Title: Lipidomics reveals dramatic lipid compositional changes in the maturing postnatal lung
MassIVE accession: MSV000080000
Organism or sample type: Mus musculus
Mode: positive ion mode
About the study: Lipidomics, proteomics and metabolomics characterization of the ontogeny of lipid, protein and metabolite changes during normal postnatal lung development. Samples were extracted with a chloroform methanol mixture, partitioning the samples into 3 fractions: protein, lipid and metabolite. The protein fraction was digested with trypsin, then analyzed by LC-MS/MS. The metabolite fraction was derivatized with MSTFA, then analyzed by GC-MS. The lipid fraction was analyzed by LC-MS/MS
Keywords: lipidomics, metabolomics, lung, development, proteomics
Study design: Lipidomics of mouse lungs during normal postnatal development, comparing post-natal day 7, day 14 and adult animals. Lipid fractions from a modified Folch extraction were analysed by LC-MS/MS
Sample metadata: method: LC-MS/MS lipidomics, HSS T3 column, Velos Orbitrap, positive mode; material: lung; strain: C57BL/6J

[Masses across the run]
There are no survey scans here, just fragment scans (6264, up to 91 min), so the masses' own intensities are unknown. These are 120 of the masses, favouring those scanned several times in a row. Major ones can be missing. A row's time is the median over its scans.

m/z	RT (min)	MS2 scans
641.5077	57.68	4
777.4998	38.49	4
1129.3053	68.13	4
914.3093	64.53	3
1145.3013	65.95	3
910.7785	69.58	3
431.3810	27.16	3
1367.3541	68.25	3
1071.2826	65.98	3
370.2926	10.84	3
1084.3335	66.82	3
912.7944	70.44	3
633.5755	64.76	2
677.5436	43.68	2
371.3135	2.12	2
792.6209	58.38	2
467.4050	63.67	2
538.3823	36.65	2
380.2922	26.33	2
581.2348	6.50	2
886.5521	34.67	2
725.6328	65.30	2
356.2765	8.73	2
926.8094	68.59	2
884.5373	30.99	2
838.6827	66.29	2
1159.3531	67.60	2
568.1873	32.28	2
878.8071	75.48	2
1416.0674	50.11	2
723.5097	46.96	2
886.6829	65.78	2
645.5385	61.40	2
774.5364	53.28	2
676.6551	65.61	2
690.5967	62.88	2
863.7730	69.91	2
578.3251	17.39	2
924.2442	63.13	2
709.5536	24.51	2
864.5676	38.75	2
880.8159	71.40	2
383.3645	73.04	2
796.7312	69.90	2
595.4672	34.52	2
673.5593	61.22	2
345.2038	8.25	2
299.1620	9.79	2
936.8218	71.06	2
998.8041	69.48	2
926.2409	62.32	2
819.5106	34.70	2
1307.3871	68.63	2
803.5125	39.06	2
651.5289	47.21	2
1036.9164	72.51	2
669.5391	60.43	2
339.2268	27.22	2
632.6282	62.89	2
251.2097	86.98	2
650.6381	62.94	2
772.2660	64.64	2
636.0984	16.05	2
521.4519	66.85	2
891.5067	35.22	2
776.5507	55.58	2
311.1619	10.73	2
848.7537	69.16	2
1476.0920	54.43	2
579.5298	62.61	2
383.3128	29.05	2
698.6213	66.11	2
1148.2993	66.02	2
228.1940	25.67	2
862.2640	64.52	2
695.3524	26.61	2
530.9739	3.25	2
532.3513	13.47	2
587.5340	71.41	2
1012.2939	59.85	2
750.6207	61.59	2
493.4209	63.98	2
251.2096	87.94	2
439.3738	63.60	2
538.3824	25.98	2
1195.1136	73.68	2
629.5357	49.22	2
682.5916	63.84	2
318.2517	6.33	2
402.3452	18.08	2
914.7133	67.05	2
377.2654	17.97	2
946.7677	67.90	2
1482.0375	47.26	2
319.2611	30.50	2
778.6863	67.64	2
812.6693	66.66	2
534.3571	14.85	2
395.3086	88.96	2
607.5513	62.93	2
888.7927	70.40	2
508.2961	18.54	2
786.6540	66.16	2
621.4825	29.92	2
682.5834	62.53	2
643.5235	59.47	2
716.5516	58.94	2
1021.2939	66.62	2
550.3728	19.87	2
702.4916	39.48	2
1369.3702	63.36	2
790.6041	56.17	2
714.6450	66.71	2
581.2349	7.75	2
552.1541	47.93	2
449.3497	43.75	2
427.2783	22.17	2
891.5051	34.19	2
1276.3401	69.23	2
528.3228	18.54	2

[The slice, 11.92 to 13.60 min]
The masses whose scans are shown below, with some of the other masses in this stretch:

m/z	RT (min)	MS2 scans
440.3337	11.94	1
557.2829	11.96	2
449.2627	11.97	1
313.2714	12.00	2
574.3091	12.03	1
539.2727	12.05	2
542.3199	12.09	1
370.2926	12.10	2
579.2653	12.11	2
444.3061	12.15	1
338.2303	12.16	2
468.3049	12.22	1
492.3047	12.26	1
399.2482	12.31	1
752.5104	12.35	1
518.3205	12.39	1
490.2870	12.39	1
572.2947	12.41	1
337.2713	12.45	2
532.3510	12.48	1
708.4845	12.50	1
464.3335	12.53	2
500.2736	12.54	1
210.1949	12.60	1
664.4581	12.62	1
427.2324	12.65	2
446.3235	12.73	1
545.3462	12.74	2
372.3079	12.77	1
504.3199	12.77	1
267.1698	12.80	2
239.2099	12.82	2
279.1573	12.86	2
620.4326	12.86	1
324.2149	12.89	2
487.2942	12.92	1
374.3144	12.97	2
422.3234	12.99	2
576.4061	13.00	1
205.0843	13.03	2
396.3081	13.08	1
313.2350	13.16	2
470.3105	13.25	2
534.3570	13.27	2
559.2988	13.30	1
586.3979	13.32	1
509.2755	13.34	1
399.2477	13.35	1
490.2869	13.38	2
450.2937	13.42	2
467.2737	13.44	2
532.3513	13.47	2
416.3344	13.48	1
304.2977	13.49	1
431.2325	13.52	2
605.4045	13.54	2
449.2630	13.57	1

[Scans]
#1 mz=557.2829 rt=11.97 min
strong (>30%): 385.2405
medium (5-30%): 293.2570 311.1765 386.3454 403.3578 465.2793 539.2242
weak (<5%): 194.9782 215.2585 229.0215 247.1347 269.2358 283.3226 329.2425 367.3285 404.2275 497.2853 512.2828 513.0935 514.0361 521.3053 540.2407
Tentative composition C28H46O9P+. This scan alone may not settle the call.

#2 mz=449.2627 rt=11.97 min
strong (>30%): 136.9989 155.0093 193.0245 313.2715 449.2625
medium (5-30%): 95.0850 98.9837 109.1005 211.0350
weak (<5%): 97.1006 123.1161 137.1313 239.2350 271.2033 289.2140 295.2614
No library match. Ranked ion formulas (unconfirmed): C22H42O7P+ 0.56. If right, neutral C22H41O7P, [M+H]+. Assuming C22H42O7P+: assigned ions: 313.2715 C19H37O3+, 289.2140 C19H29O2+, 239.2350 C16H31O+, 211.0350 C6H12O6P+, 193.0245 C6H10O5P+, 155.0093 C3H8O5P+, 136.9989 C3H6O4P+, 109.1005 C8H13+, 98.9837 H4O4P+, 95.0850 C7H11+.

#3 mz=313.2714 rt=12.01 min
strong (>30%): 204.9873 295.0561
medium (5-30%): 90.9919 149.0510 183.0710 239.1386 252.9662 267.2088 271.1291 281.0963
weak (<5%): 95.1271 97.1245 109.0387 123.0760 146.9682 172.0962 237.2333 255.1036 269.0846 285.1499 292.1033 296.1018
Ion formula C19H37O3+; adduct and structure open. This scan alone may not settle the call. Some main peaks are unassigned, so the spectrum may be mixed.

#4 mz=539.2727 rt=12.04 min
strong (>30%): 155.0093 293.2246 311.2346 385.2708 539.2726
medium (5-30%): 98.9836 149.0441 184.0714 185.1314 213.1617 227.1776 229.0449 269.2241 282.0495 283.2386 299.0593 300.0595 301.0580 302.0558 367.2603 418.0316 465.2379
Tentative composition C28H44O8P+. Another ion of the same compound would help confirm this.
Fragment ions:
539.2726 precursor
465.2379 C25H38O6P+ (loss of C3H6O2)
311.2346 C22H31O+
293.2246 C22H29+
269.2241 C20H29+
229.0449 C6H14O7P+
227.1776 C17H23+
213.1617 C16H21+
185.1314 C14H17+
155.0093 C3H8O5P+
149.0441 C5H9O5+
98.9836 H4O4P+

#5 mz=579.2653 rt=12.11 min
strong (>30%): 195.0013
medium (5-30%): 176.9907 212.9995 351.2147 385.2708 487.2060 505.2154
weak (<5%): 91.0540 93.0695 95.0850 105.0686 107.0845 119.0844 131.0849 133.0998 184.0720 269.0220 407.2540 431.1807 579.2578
A weak lead: LPG 22:6, C28H45O9P, [M+Na]+. Another ion of the same compound would help confirm this.
Fragment ions:
351.2147 C20H31O5+
195.0013 C3H9NaO6P+
176.9907 C3H7NaO5P+

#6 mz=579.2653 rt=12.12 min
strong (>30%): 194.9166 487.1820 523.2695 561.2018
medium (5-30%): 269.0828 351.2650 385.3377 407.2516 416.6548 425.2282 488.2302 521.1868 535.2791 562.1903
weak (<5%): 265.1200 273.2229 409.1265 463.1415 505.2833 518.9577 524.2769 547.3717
Tentative composition C28H45NaO9P+. Another ion of the same compound would help confirm this. Some main peaks are unassigned, so the spectrum may be mixed.

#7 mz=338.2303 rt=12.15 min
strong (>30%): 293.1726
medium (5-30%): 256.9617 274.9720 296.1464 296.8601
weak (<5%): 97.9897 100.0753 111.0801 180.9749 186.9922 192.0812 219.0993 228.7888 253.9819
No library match. Ranked ion formulas (unconfirmed): C19H32NO4+ 0.27. Neutral losses: C2H7N to 293.1726.

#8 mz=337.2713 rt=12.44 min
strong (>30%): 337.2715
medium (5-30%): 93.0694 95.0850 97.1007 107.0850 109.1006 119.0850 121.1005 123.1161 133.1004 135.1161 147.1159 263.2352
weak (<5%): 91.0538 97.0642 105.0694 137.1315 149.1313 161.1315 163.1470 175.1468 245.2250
Probably MG 18:2, C21H38O4, as [M+H-H2O]+.
Fragment ions:
337.2715 precursor
263.2352 C18H31O+ (loss of C3H6O2)
245.2250 C18H29+ (loss of C3H8O3)
175.1468 C13H19+
163.1470 C12H19+
161.1315 C12H17+
149.1313 C11H17+
147.1159 C11H15+
137.1315 C10H17+
135.1161 C10H15+
133.1004 C10H13+
123.1161 C9H15+
121.1005 C9H13+
119.0850 C9H11+
109.1006 C8H13+
107.0850 C8H11+
105.0694 C8H9+
97.1007 C7H13+
97.0642 C6H9O+
95.0850 C7H11+
93.0694 C7H9+
91.0538 C7H7+

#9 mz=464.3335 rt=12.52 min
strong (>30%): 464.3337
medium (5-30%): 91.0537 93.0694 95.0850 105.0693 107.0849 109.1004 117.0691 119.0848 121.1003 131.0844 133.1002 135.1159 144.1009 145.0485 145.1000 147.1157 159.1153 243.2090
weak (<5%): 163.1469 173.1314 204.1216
A weak lead: CAR 20:4;O, C27H45NO5, [M+H]+.
Fragment ions:
464.3337 precursor
243.2090 C18H27+
204.1216 C9H18NO4+
173.1314 C13H17+
163.1469 C12H19+
159.1153 C12H15+
147.1157 C11H15+
145.1000 C11H13+
145.0485 C6H9O4+
144.1009 C7H14NO2+
135.1159 C10H15+
133.1002 C10H13+
131.0844 C10H11+
121.1003 C9H13+
119.0848 C9H11+
117.0691 C9H9+
109.1004 C8H13+
107.0849 C8H11+
105.0693 C8H9+
95.0850 C7H11+
93.0694 C7H9+
91.0537 C7H7+

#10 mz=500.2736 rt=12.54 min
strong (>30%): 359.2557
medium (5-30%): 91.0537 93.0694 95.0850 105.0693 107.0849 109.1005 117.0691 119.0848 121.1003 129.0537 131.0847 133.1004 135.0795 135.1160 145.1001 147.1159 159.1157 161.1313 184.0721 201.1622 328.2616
Ion formula C25H43NO7P+; adduct and structure open. Likely class: Glycerophospholipids.
Fragment ions:
359.2557 C23H35O3+
328.2616 C22H34NO+
201.1622 C15H21+
184.0721 C5H15NO4P+
161.1313 C12H17+
159.1157 C12H15+
147.1159 C11H15+
145.1001 C11H13+
135.1160 C10H15+
135.0795 C9H11O+
133.1004 C10H13+
131.0847 C10H11+
129.0537 C6H9O3+
121.1003 C9H13+
119.0848 C9H11+
117.0691 C9H9+
109.1005 C8H13+
107.0849 C8H11+
105.0693 C8H9+
95.0850 C7H11+
93.0694 C7H9+
91.0537 C7H7+

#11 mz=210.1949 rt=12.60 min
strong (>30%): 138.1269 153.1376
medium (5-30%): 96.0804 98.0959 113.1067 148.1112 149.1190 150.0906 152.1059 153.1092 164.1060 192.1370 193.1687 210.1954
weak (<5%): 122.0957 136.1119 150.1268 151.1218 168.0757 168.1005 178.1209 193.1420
Likely formula C12H23N3 ([M+H]+, ion C12H24N3+).
Fragment ions:
210.1954 precursor
193.1687 C12H21N2+ (loss of NH3)
153.1376 C9H17N2+ (loss of C3H7N)
150.1268 C10H16N+ (loss of C2H8N2)
149.1190 C10H15N+•
138.1269 C9H16N+ (loss of C3H8N2)
113.1067 C6H13N2+ (loss of C6H11N)
98.0959 C6H12N+
96.0804 C6H10N+

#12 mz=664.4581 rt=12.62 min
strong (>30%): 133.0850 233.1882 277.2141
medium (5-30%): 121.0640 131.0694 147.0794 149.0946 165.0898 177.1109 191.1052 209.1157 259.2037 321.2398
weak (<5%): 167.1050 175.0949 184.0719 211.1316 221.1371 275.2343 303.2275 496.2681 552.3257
Likely formula C34H62O11 ([M+NH4]+, ion C34H66NO11+). Likely class: Benzene and substituted derivatives.
Candidates for C34H62O11 [M+NH4]+, with the chance of each:
Oxtoxynol-10, CC(C)(C)CC(C)(C)c1ccc(OCCOCCOCCOCCOCCOCCOCCOCCOCCOCCO)cc1 (47%)
CCCCCCCCc1ccc(OCCOCCOCCOCCOCCOCCOCCOCCOCCOCCO)cc1 (9%)
CCCCCC(C)(C)c1ccc(OCCOCCOCCOCCOCCOCCOCCOCCOCCOCCO)cc1 (3%)
something else (41%)
Fragment ions:
321.2398 C20H33O3+
277.2141 C18H29O2+
259.2037 C18H27O+
233.1882 C16H25O+
209.1157 C12H17O3+
191.1052 C12H15O2+
177.1109 C8H17O4+
175.0949 C8H15O4+
165.0898 C10H13O2+
149.0946 C10H13O+
147.0794 C10H11O+
133.0850 C6H13O3+
131.0694 C6H11O3+
121.0640 C8H9O+

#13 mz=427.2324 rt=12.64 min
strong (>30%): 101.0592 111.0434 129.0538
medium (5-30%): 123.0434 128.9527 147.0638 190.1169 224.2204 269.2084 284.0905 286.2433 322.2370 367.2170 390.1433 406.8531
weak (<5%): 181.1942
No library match. Formula: undetermined. Fragments with one fitting formula: 129.0538 C6H9O3+, 123.0434 C7H7O2+, 111.0434 C6H7O2+, 101.0592 C5H9O2+.

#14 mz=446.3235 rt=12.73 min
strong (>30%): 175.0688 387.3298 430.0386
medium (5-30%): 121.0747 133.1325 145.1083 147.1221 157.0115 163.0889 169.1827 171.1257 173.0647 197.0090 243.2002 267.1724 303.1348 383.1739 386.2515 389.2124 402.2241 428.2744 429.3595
Tentative composition C27H44NO4+.

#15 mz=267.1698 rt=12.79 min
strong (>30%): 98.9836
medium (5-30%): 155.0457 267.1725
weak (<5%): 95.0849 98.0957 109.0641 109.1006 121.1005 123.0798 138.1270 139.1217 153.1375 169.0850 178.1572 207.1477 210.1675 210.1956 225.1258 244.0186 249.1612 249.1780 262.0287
Tentatively Tributyl phosphate, CCCCOP(=O)(OCCCC)OCCCC (C12H27O4P, [M+H]+). This scan alone may not settle the call.
Candidates for C12H27O4P [M+H]+, with the chance of each:
Tributyl phosphate, CCCCOP(=O)(OCCCC)OCCCC (52%)
Triisobutyl phosphate, CC(C)COP(=O)(OCC(C)C)OCC(C)C (4%)
something else (44%)
Fragment ions:
267.1725 precursor
155.0457 C4H12O4P+
98.9836 H4O4P+

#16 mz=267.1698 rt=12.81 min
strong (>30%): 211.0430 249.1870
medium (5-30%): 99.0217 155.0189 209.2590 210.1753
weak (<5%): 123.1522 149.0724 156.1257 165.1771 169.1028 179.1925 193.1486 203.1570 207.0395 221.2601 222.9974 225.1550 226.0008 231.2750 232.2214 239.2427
Ion formula C12H28O4P+; adduct and structure open. This scan alone may not settle the call. Some main peaks are unassigned, so the spectrum may be mixed.

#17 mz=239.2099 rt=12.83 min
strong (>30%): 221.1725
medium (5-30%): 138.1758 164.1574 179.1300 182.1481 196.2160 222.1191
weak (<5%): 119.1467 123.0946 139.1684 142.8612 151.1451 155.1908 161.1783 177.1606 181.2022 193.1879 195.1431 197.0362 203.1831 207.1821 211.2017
Ion formula C14H27N2O+; adduct and structure open. This scan alone may not settle the call. Some main peaks are unassigned, so the spectrum may be mixed.

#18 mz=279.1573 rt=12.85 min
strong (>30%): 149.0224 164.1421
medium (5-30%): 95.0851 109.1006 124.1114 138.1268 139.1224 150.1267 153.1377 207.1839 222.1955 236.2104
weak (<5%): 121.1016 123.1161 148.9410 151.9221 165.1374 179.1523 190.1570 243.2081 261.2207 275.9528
Likely formula C16H22O4 ([M+H]+, ion C16H23O4+).

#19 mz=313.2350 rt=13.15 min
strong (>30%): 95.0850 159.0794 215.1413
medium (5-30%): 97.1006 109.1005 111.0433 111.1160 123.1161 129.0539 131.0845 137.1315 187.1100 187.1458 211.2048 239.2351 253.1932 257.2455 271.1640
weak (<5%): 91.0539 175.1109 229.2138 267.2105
Tentative composition C18H33O4+. The call may need more than this one scan.
Fragment ions:
257.2455 C16H33O2+ (loss of C2O2)
239.2351 C16H31O+ (loss of C2H2O3)
215.1413 C15H19O+
211.2048 C14H27O+
159.0794 C11H11O+
137.1315 C10H17+
131.0845 C10H11+
129.0539 C6H9O3+
123.1161 C9H15+
111.1160 C8H15+
111.0433 C6H7O2+
109.1005 C8H13+
97.1006 C7H13+
95.0850 C7H11+

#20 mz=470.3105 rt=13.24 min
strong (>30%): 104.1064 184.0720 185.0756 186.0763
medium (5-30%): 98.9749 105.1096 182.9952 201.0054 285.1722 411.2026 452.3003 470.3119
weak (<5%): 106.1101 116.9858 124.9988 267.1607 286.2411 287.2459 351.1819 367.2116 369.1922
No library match. Formula: undetermined. Neutral losses: H2O to 452.3003. Fragments with one fitting formula: 104.1064 C5H14NO+. Commonly read as 104.1064 (choline), though other structures fit.

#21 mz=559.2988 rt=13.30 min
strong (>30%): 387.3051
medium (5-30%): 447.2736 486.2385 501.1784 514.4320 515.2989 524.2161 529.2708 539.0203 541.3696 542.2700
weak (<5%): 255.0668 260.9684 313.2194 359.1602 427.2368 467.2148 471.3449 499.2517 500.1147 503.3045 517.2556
Tentative composition C28H48O9P+. This scan alone may not settle the call.

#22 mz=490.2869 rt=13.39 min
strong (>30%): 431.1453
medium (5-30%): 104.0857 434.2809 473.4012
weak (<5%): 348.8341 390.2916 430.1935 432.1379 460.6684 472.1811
Ion formula C22H46NNaO7P+; adduct and structure open. This scan alone may not settle the call. Some main peaks are unassigned, so the spectrum may be mixed.

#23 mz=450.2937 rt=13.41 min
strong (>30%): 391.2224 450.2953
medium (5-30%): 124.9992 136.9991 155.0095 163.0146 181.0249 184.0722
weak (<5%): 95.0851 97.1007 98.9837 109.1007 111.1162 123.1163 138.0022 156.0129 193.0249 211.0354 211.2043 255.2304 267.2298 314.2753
A weak lead: LPC 14:0, C22H46NO7P, [M+H-H2O]+.
Fragment ions:
450.2953 precursor
391.2224 C19H36O6P+ (loss of C3H9N)
255.2304 C16H31O2+
211.2043 C14H27O+
184.0722 C5H15NO4P+
181.0249 C5H10O5P+
163.0146 C5H8O4P+
155.0095 C3H8O5P+
136.9991 C3H6O4P+
124.9992 C2H6O4P+
109.1007 C8H13+
98.9837 H4O4P+
95.0851 C7H11+

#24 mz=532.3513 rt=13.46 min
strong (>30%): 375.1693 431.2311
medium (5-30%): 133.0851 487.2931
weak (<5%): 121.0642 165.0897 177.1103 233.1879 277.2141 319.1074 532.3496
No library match. Ranked ion formulas (unconfirmed): C31H51NO4P+ 0.76. If right, neutral C31H50NO4P, [M+H]+. Assuming C31H51NO4P+: assigned ions: 487.2931 C29H44O4P+, 431.2311 C25H36O4P+, 375.1693 C21H28O4P+, 319.1074 C17H20O4P+.

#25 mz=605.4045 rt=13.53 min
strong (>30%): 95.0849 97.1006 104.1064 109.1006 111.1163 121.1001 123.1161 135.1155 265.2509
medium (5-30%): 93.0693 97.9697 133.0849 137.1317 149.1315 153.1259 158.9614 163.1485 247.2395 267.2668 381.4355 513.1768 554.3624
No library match. Formula: undetermined. Fragments with one fitting formula: 149.1315 C11H17+, 137.1317 C10H17+, 135.1155 C10H15+, 123.1161 C9H15+, 121.1001 C9H13+, 111.1163 C8H15+, 109.1006 C8H13+, 104.1064 C5H14NO+, 97.1006 C7H13+, 95.0849 C7H11+, 93.0693 C7H9+. Commonly read as 104.1064 (choline), though other structures fit.

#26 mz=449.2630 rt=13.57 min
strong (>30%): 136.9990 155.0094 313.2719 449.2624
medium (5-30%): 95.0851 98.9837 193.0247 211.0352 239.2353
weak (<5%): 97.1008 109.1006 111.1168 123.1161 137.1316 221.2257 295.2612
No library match. Ranked ion formulas (unconfirmed): C22H42O7P+ 0.48. Fragments with one fitting formula: 109.1006 C8H13+, 95.0851 C7H11+.

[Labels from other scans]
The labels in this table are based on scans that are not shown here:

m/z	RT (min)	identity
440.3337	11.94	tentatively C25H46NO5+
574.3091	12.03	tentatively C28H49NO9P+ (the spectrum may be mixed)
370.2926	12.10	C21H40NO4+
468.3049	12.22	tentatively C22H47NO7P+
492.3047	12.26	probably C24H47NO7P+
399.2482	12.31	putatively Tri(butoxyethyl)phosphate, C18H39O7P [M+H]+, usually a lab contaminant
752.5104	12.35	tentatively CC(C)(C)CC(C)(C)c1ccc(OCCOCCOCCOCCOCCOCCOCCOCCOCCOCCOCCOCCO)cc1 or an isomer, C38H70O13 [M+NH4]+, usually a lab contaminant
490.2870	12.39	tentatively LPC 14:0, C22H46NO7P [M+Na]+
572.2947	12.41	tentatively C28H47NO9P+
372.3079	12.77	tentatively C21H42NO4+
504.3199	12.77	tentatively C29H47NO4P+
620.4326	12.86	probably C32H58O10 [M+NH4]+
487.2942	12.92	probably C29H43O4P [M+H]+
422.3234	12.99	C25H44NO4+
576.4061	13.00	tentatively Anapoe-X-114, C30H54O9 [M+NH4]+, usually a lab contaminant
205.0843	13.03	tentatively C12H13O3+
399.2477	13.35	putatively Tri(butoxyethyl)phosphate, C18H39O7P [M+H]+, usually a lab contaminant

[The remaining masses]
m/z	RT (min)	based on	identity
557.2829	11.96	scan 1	tentatively C28H46O9P+
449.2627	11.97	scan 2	no label
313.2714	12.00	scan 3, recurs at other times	probably C19H37O3+ (the spectrum may be mixed) (perhaps background, or a peak's tail)
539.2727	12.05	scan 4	tentatively C28H44O8P+
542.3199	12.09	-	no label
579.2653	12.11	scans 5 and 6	tentatively LPG 22:6, C28H45O9P [M+Na]+
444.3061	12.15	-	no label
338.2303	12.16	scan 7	no label
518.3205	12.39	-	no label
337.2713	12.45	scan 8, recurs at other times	likely MG 18:2, C21H38O4 [M+H-H2O]+ (perhaps background, or a peak's tail)
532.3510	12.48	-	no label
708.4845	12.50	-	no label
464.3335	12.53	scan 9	tentatively CAR 20:4;O, C27H45NO5 [M+H]+
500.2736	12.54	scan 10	C25H43NO7P+
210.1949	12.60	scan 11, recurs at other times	probably C12H23N3 [M+H]+ (perhaps background, or a peak's tail)
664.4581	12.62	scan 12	probably C34H62O11 [M+NH4]+
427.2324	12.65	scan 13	no label
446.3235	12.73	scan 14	tentatively C27H44NO4+
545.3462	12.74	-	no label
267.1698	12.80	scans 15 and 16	tentatively Tributyl phosphate, C12H27O4P [M+H]+, usually a lab contaminant
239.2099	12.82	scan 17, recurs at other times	probably C14H27N2O+ (the spectrum may be mixed) (perhaps background, or a peak's tail)
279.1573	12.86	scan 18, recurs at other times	probably C16H22O4 [M+H]+ (perhaps background, or a peak's tail)
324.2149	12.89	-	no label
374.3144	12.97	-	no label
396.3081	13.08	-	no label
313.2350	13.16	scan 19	tentatively C18H33O4+
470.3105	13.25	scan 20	no label
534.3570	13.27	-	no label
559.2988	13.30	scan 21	tentatively C28H48O9P+
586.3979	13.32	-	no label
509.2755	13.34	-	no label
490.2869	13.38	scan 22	probably C22H46NNaO7P+ (the spectrum may be mixed)
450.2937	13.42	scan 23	tentatively LPC 14:0, C22H46NO7P [M+H-H2O]+
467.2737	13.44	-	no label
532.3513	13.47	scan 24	no label
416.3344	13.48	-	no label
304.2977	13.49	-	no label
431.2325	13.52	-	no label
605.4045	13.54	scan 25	no label
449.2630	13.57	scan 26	no label